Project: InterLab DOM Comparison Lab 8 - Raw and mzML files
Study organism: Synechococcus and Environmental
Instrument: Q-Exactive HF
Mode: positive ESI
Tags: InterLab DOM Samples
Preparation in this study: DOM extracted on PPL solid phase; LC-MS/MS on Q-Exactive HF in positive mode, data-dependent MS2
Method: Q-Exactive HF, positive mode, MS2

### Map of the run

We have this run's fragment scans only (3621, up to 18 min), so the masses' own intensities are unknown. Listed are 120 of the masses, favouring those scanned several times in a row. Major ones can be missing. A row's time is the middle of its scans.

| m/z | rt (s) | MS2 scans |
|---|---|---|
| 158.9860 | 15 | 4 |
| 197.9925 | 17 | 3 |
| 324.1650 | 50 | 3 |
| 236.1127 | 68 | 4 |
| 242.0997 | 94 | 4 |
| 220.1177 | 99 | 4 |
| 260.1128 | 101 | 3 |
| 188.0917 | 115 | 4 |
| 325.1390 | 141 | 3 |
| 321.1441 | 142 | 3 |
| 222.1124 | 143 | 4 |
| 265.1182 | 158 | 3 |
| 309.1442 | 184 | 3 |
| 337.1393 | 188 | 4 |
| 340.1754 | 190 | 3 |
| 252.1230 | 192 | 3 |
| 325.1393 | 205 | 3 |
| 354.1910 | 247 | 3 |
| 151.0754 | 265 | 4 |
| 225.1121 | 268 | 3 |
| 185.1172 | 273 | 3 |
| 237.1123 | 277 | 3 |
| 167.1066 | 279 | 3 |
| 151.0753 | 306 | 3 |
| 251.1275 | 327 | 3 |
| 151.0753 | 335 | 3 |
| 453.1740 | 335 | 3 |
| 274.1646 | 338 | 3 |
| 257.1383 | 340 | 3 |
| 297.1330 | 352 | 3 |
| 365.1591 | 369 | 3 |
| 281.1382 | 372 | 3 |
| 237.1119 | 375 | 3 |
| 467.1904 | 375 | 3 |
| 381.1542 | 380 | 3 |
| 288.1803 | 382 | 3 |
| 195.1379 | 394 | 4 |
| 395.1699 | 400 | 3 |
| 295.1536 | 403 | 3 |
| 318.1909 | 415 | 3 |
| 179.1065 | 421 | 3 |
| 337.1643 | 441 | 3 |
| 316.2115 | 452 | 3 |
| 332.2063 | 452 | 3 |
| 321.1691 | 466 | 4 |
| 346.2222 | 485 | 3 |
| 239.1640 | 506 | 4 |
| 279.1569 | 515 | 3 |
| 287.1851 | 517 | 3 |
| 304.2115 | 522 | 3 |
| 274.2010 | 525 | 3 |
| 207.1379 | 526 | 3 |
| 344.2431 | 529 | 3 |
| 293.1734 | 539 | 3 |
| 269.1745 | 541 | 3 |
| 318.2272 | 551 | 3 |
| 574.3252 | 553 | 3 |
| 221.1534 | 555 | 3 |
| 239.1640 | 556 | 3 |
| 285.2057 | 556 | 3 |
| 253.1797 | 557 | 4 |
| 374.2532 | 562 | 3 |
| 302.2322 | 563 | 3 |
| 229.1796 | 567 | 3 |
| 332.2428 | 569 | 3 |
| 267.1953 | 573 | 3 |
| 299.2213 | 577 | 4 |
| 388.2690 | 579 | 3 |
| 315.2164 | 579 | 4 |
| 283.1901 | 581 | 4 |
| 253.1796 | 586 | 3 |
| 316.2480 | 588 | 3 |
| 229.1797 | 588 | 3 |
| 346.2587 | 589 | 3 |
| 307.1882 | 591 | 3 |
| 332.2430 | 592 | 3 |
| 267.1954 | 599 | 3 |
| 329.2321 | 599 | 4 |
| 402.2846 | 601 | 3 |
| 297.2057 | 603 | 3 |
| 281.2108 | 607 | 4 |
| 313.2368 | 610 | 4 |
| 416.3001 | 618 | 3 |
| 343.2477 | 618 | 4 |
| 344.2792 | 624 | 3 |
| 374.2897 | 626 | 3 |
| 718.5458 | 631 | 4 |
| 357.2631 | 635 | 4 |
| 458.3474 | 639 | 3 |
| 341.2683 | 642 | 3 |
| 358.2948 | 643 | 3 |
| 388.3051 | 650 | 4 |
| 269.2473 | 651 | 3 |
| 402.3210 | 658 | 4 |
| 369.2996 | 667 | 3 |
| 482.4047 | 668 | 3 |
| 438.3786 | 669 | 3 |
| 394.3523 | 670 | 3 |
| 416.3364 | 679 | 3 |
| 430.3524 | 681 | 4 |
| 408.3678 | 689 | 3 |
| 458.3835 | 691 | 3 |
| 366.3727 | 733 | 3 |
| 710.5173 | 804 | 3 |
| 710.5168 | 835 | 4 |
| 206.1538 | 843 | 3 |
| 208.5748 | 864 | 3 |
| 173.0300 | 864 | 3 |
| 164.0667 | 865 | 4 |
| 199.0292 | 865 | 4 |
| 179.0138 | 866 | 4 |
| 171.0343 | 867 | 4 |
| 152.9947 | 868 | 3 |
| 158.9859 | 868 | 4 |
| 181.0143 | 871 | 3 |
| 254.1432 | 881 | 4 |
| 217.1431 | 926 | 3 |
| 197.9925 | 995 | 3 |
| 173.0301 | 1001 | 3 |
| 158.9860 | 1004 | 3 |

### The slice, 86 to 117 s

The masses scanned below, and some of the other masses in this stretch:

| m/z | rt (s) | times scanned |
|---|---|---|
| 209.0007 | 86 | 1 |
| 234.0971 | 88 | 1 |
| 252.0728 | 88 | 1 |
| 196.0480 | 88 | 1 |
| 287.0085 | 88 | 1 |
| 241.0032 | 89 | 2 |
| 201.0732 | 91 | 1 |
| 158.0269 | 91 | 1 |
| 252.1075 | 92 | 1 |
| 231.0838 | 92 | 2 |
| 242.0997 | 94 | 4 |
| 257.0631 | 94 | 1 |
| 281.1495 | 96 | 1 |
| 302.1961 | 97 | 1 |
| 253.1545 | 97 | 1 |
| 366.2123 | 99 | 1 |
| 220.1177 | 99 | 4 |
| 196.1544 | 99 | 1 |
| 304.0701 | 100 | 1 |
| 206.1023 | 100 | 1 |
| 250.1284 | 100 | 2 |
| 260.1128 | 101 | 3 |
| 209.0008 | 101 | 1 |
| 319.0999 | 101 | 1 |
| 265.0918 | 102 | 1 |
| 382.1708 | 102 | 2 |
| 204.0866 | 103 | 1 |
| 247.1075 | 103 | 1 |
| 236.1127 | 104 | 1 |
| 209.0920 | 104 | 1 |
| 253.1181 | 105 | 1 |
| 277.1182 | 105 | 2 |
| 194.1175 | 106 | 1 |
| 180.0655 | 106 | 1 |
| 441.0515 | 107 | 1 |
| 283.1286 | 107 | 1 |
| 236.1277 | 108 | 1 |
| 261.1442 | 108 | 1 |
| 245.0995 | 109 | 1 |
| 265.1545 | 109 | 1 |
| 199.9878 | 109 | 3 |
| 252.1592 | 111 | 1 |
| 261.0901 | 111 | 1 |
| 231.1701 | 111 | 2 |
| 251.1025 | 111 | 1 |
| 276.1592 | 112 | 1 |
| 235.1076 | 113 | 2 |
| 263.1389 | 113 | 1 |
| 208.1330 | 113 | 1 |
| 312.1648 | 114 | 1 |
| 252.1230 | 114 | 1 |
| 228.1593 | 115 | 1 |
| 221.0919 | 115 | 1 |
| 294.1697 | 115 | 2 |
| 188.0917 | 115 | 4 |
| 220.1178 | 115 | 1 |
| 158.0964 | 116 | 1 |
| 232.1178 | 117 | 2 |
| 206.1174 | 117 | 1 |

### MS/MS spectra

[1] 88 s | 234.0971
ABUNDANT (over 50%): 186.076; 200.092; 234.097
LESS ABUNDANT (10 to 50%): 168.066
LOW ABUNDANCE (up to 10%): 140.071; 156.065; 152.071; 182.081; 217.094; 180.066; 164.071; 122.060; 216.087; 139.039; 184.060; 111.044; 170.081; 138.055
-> Likely formula C9H15NO6 ([M+H]+, ion C9H16NO6+).
Annotated peaks: 234.097: C9H16NO6+ precursor | 186.076: C8H12NO4+ loss of CH4O2 | 180.066: C9H10NO3+ loss of 3 H2O | 168.066: C8H10NO3+ | 156.065: C7H10NO3+ loss of C2H6O3 | 152.071: C8H10NO2+ | 140.071: C7H10NO2+ loss of C2H6O4

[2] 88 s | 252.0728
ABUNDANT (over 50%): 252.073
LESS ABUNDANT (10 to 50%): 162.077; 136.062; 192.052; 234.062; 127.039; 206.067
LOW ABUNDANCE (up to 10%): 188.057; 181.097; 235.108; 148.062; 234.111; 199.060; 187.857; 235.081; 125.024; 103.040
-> Tentatively 2-(9H-purin-6-ylamino)butanedioic acid, O=C(O)CC(Nc1ncnc2[nH]cnc12)C(=O)O (C9H9N5O4, [M+H]+).
Ranked candidates for C9H9N5O4 [M+H]+: 0.69 2-(9H-purin-6-ylamino)butanedioic acid, O=C(O)CC(Nc1ncnc2[nH]cnc12)C(=O)O | 0.31 not listed
Annotated peaks: 252.073: C9H10N5O4+ precursor | 234.062: C9H8N5O3+ loss of H2O | 206.067: C8H8N5O2+ loss of CH2O2 | 192.052: C7H6N5O2+ loss of C2H4O2 | 188.057: C8H6N5O+ loss of CH2O2 + H2O | 162.077: C7H8N5+ loss of C2H2O4 | 136.062: C5H6N5+ | 127.039: C6H7O3+

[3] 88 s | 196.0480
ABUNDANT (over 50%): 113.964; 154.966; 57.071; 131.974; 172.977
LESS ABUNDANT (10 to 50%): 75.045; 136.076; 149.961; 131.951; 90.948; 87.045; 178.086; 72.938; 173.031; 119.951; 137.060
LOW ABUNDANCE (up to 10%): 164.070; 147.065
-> By mass alone: 87.045 C4H7O2+, 75.045 C3H7O2+.

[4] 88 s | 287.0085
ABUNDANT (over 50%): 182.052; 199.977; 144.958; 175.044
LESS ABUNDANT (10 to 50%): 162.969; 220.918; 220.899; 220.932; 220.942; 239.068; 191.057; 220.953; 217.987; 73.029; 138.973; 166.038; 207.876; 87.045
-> Likely inorganic or metal-containing ion.

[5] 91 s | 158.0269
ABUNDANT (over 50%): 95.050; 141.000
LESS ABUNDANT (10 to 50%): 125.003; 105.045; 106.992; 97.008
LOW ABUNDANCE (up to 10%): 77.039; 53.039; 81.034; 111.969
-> The ion is C6H8NO2S+. Class: Benzene and substituted derivatives.
Annotated peaks: 141.000: C6H5O2S+ loss of NH3 | 95.050: C6H7O+ loss of HNOS | 77.039: C6H5+ loss of H3NO2S | 53.039: C4H5+

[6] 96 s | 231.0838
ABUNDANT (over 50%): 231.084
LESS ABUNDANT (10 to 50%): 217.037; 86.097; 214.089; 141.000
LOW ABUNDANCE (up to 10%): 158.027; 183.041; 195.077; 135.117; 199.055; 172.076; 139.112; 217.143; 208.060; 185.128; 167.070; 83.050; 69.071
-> Unknown.

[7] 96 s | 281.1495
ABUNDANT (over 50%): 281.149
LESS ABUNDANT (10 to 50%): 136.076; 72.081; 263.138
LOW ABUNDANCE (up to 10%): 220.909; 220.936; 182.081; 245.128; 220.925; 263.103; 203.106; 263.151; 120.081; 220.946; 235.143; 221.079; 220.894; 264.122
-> Likely formula C14H20N2O4 ([M+H]+, ion C14H21N2O4+). Class: Carboxylic acids and derivatives.
Annotated peaks: 281.149: C14H21N2O4+ precursor | 182.081: C9H12NO3+ loss of C5H9NO | 136.076: C8H10NO+ | 120.081: C8H10N+ | 72.081: C4H10N+

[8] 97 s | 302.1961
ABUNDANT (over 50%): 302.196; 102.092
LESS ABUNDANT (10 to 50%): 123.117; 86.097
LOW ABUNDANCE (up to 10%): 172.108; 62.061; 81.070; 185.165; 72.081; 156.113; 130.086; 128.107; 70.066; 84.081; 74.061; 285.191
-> Ion formula probably C15H28NO5+.
Ranked candidates for C15H27NO5 [M+H]+: 0.18 CC1(C)CC(OC(=O)CCC(=O)O)CC(C)(C)N1CCO | 0.05 CCON1C(C)(C)CC(OC(=O)CCC(=O)O)CC1(C)C | 0.77 not listed
Annotated peaks: 302.196: C15H28NO5+ precursor | 130.086: C6H12NO2+ | 123.117: C9H15+ | 102.092: C5H12NO+ | 86.097: C5H12N+ | 81.070: C6H9+ | 72.081: C4H10N+ | 62.061: C2H8NO+

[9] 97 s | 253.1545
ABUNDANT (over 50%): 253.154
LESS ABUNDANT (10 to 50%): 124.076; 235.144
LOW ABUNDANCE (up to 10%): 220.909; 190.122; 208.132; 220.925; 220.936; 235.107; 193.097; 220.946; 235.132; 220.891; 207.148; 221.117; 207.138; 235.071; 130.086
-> Ion formula probably C13H21N2O3+.
Annotated peaks: 253.154: C13H21N2O3+ precursor | 235.144: C13H19N2O2+ loss of H2O | 193.097: C10H13N2O2+ loss of C3H8O | 130.086: C6H12NO2+ | 124.076: C7H10NO+

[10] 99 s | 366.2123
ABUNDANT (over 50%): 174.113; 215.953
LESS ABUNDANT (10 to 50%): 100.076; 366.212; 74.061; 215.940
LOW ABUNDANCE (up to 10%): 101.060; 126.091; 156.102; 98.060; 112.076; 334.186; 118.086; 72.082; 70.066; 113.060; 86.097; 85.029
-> Ion formula probably C16H32NO8+.
Ranked candidates for C16H31NO8 [M+H]+: 0.29 COC1C(C)OC(OC2C(C)OC(O)C(O)C2N(C)C)C(OC)C1O | 0.07 CCOC1OC(CO)C(OC2OC(CO)C(C)C(O)C2N)C(O)C1C | 0.64 not listed
Annotated peaks: 366.212: C16H32NO8+ precursor | 334.186: C15H28NO7+ loss of CH4O | 174.113: C8H16NO3+ | 156.102: C8H14NO2+ | 126.091: C7H12NO+ | 118.086: C5H12NO2+ | 113.060: C6H9O2+ | 112.076: C6H10NO+ | 101.060: C5H9O2+ | 100.076: C5H10NO+ | 98.060: C5H8NO+ | 86.097: C5H12N+ | 85.029: C4H5O2+ | 74.061: C3H8NO+ | 72.082: C4H10N+ | 70.066: C4H8N+

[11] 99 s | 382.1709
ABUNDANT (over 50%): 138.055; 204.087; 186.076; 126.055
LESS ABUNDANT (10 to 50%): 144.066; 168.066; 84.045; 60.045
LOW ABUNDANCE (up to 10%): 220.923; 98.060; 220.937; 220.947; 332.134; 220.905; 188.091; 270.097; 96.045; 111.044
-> Likely formula C15H27NO10 ([M+H]+, ion C15H28NO10+).
Annotated peaks: 332.134: C14H22NO8+ | 270.097: C12H16NO6+ | 204.087: C8H14NO5+ | 188.091: C8H14NO4+ | 186.076: C8H12NO4+ | 168.066: C8H10NO3+ | 144.066: C6H10NO3+ | 138.055: C7H8NO2+ | 126.055: C6H8NO2+ | 111.044: C6H7O2+ | 98.060: C5H8NO+ | 96.045: C5H6NO+ | 84.045: C4H6NO+ | 60.045: C2H6NO+

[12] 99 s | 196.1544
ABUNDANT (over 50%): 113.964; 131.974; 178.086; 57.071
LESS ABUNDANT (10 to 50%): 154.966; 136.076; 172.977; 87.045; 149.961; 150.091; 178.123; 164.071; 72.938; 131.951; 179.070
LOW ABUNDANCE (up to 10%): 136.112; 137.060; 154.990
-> Ion formula probably C8H22NO4+. This spectrum alone may not be enough to confirm it.

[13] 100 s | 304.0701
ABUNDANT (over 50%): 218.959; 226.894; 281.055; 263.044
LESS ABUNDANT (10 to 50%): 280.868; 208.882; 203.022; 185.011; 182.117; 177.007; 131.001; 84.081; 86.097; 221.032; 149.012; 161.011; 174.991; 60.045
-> By mass alone: 86.097 C5H12N+, 84.081 C5H10N+, 60.045 C2H6NO+.

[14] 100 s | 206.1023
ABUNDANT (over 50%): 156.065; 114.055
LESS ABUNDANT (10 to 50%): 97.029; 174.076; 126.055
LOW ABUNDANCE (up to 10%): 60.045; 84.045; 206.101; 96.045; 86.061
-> The ion is C8H16NO5+.
Annotated peaks: 206.101: C8H16NO5+ precursor | 174.076: C7H12NO4+ loss of CH4O | 156.065: C7H10NO3+ | 126.055: C6H8NO2+ | 114.055: C5H8NO2+ loss of C3H8O3 | 97.029: C5H5O2+ | 84.045: C4H6NO+ | 60.045: C2H6NO+

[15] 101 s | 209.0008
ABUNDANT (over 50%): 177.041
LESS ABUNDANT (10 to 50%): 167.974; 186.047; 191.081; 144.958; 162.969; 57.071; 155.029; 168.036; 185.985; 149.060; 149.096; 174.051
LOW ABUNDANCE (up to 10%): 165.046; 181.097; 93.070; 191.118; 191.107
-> Unknown.

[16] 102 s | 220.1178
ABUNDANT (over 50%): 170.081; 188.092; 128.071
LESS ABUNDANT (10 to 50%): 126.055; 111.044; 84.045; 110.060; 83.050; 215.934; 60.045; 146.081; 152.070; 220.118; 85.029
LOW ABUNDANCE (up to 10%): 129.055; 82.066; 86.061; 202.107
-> Likely formula C9H17NO5 ([M+H]+, ion C9H18NO5+).
Annotated peaks: 220.118: C9H18NO5+ precursor | 202.107: C9H16NO4+ loss of H2O | 188.092: C8H14NO4+ loss of CH4O | 170.081: C8H12NO3+ | 152.070: C8H10NO2+ | 146.081: C6H12NO3+ loss of C3H6O2 | 129.055: C6H9O3+ loss of C3H9NO2 | 128.071: C6H10NO2+ loss of C3H8O3 | 126.055: C6H8NO2+ | 111.044: C6H7O2+ | 110.060: C6H8NO+ | 86.061: C4H8NO+ | 85.029: C4H5O2+ | 84.045: C4H6NO+ | 83.050: C5H7O+ | 82.066: C5H8N+ | 60.045: C2H6NO+

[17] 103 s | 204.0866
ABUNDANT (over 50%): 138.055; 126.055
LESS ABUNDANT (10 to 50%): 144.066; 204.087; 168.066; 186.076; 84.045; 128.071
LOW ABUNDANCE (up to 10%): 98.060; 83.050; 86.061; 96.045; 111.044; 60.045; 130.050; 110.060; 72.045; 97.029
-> The ion is C8H14NO5+.
Annotated peaks: 204.087: C8H14NO5+ precursor | 186.076: C8H12NO4+ loss of H2O | 168.066: C8H10NO3+ loss of 2 H2O | 144.066: C6H10NO3+ loss of C2H4O2 | 138.055: C7H8NO2+ | 130.050: C5H8NO3+ loss of C3H6O2 | 128.071: C6H10NO2+ loss of C2H4O3 | 126.055: C6H8NO2+ loss of C2H6O3 | 111.044: C6H7O2+ loss of C2H7NO3 | 110.060: C6H8NO+ loss of C2H6O4 | 98.060: C5H8NO+ | 97.029: C5H5O2+ | 96.045: C5H6NO+ | 86.061: C4H8NO+ | 84.045: C4H6NO+ | 83.050: C5H7O+ | 72.045: C3H6NO+ | 60.045: C2H6NO+

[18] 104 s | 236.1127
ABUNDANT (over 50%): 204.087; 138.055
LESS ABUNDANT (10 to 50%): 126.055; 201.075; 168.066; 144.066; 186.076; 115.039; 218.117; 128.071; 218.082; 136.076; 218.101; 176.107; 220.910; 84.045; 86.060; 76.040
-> Likely formula C9H17NO6 ([M+H]+, ion C9H18NO6+).
Annotated peaks: 204.087: C8H14NO5+ loss of CH4O | 201.075: C9H13O5+ loss of H2O + NH3 | 186.076: C8H12NO4+ | 168.066: C8H10NO3+ | 144.066: C6H10NO3+ loss of C3H8O3 | 138.055: C7H8NO2+ | 136.076: C8H10NO+ | 128.071: C6H10NO2+ | 126.055: C6H8NO2+ | 115.039: C5H7O3+ | 86.060: C4H8NO+ | 84.045: C4H6NO+ | 76.040: C2H6NO2+

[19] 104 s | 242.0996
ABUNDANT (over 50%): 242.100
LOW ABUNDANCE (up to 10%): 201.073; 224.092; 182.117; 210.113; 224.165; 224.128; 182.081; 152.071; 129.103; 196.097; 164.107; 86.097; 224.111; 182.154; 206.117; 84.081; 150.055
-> Ion formula probably C9H17NNaO5+. A better scan would help confirm this.

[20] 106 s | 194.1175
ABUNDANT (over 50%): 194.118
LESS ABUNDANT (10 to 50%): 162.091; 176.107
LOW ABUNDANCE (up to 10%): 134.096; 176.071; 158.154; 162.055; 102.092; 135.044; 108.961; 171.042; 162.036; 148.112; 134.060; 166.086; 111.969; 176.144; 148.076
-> Likely formula C11H15NO2 ([M+H]+, ion C11H16NO2+).
Annotated peaks: 194.118: C11H16NO2+ precursor | 176.107: C11H14NO+ loss of H2O | 166.086: C9H12NO2+ loss of C2H4 | 162.091: C10H12NO+ loss of CH4O | 148.112: C10H14N+ loss of CH2O2 | 148.076: C9H10NO+ loss of C2H6O | 135.044: C8H7O2+ loss of C3H9N | 134.096: C9H12N+ loss of C2H4O2 | 134.060: C8H8NO+ loss of C3H8O | 102.092: C5H12NO+ loss of C6H4O

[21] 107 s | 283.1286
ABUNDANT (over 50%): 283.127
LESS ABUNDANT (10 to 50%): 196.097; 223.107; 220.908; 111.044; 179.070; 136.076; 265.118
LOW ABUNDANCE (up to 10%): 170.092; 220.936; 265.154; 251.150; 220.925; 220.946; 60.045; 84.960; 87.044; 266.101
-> Neutral losses: C2H4O2 to 223.107. By mass alone: 136.076 C8H10NO+, 111.044 C6H7O2+, 87.044 C4H7O2+, 60.045 C2H6NO+. Possible markers: 136.076 (tyrosine immonium).

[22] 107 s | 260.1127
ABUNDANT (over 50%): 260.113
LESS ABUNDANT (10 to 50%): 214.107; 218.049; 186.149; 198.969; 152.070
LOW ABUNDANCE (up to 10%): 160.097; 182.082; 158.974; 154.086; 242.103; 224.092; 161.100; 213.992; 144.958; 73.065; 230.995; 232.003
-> Likely formula C11H17NO6 ([M+H]+, ion C11H18NO6+).

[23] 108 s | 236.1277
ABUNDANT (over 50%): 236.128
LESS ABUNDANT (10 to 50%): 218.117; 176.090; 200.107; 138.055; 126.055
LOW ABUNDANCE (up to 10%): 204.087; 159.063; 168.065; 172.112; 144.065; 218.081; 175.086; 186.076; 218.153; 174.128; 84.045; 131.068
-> Likely formula C13H17NO3 ([M+H]+, ion C13H18NO3+).
Annotated peaks: 236.128: C13H18NO3+ precursor | 218.117: C13H16NO2+ loss of H2O | 200.107: C13H14NO+ loss of 2 H2O | 174.128: C12H16N+ loss of CH2O3 | 172.112: C12H14N+ loss of CH2O2 + H2O | 168.065: C8H10NO3+ loss of C5H8 | 144.065: C6H10NO3+ loss of C7H8 | 138.055: C7H8NO2+ loss of C6H10O | 126.055: C6H8NO2+ | 84.045: C4H6NO+

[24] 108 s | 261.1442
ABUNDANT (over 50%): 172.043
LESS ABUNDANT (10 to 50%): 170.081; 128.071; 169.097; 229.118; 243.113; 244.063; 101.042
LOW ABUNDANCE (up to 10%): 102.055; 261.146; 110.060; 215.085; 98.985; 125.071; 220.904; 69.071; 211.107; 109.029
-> Ion formula probably C11H21N2O5+.

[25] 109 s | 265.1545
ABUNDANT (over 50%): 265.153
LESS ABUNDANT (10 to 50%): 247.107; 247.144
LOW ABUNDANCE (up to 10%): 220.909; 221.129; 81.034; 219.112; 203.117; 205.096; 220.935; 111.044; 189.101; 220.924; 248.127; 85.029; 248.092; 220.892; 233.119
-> Neutral losses: H2O to 247.144. By mass alone: 111.044 C6H7O2+, 85.029 C4H5O2+, 81.034 C5H5O+.

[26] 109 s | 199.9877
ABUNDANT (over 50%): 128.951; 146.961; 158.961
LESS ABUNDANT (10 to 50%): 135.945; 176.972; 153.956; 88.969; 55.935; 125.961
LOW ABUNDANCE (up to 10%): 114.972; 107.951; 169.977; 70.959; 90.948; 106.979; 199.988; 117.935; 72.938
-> Likely inorganic or metal-containing ion.

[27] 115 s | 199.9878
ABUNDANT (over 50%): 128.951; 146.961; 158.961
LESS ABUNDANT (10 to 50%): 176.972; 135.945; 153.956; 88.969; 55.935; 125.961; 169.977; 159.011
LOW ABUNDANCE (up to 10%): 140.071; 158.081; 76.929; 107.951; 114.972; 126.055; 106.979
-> Likely inorganic or metal-containing ion.

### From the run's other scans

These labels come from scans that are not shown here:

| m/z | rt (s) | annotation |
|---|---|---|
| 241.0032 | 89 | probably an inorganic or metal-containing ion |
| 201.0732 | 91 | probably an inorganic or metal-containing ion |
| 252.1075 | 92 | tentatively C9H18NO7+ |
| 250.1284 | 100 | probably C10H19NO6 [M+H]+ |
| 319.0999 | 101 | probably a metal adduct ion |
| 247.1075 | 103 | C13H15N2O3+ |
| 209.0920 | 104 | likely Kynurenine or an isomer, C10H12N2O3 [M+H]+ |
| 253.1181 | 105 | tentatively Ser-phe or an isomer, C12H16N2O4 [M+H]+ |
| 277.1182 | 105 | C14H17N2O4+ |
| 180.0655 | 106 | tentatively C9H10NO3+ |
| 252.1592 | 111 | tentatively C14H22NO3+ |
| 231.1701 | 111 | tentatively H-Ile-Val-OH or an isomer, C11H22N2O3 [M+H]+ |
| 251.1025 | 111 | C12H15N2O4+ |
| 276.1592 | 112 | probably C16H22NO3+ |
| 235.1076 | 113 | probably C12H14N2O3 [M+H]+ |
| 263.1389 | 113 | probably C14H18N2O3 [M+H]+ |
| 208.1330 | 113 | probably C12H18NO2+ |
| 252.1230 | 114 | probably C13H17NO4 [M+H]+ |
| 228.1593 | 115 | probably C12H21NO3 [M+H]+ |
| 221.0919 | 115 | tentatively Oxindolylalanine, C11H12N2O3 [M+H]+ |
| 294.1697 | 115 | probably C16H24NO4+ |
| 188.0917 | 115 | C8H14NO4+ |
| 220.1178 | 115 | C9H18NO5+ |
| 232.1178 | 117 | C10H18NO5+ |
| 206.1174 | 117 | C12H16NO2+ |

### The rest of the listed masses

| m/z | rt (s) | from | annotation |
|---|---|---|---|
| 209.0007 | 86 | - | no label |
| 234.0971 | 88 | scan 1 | probably C9H15NO6 [M+H]+ |
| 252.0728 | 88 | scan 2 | tentatively 2-(9H-purin-6-ylamino)butanedioic acid, C9H9N5O4 [M+H]+ |
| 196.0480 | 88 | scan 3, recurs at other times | no label (perhaps background, or a peak's tail) |
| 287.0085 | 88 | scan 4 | probably an inorganic or metal-containing ion |
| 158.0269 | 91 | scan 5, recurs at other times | C6H8NO2S+ (perhaps background, or a peak's tail) |
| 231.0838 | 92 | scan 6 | no label |
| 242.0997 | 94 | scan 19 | tentatively C9H17NNaO5+ |
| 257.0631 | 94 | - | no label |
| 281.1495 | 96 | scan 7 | probably C14H20N2O4 [M+H]+ |
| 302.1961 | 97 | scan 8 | tentatively C15H28NO5+ |
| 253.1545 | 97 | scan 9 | tentatively C13H21N2O3+ |
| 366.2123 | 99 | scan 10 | tentatively C16H32NO8+ |
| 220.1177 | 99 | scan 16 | probably C9H17NO5 [M+H]+ |
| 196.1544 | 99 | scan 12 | tentatively C8H22NO4+ |
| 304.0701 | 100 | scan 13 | no label |
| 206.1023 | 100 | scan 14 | C8H16NO5+ |
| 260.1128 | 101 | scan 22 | probably C11H17NO6 [M+H]+ |
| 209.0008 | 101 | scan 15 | no label |
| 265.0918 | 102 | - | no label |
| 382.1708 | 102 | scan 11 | probably C15H27NO10 [M+H]+ |
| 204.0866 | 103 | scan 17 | C8H14NO5+ |
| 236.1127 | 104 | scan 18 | probably C9H17NO6 [M+H]+ |
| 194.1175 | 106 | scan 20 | probably C11H15NO2 [M+H]+ |
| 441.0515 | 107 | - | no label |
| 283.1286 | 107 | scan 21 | no label |
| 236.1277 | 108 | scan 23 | probably C13H17NO3 [M+H]+ |
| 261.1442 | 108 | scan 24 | tentatively C11H21N2O5+ |
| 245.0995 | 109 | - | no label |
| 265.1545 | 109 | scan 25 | no label |
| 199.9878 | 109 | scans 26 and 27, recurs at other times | probably an inorganic or metal-containing ion (perhaps background, or a peak's tail) |
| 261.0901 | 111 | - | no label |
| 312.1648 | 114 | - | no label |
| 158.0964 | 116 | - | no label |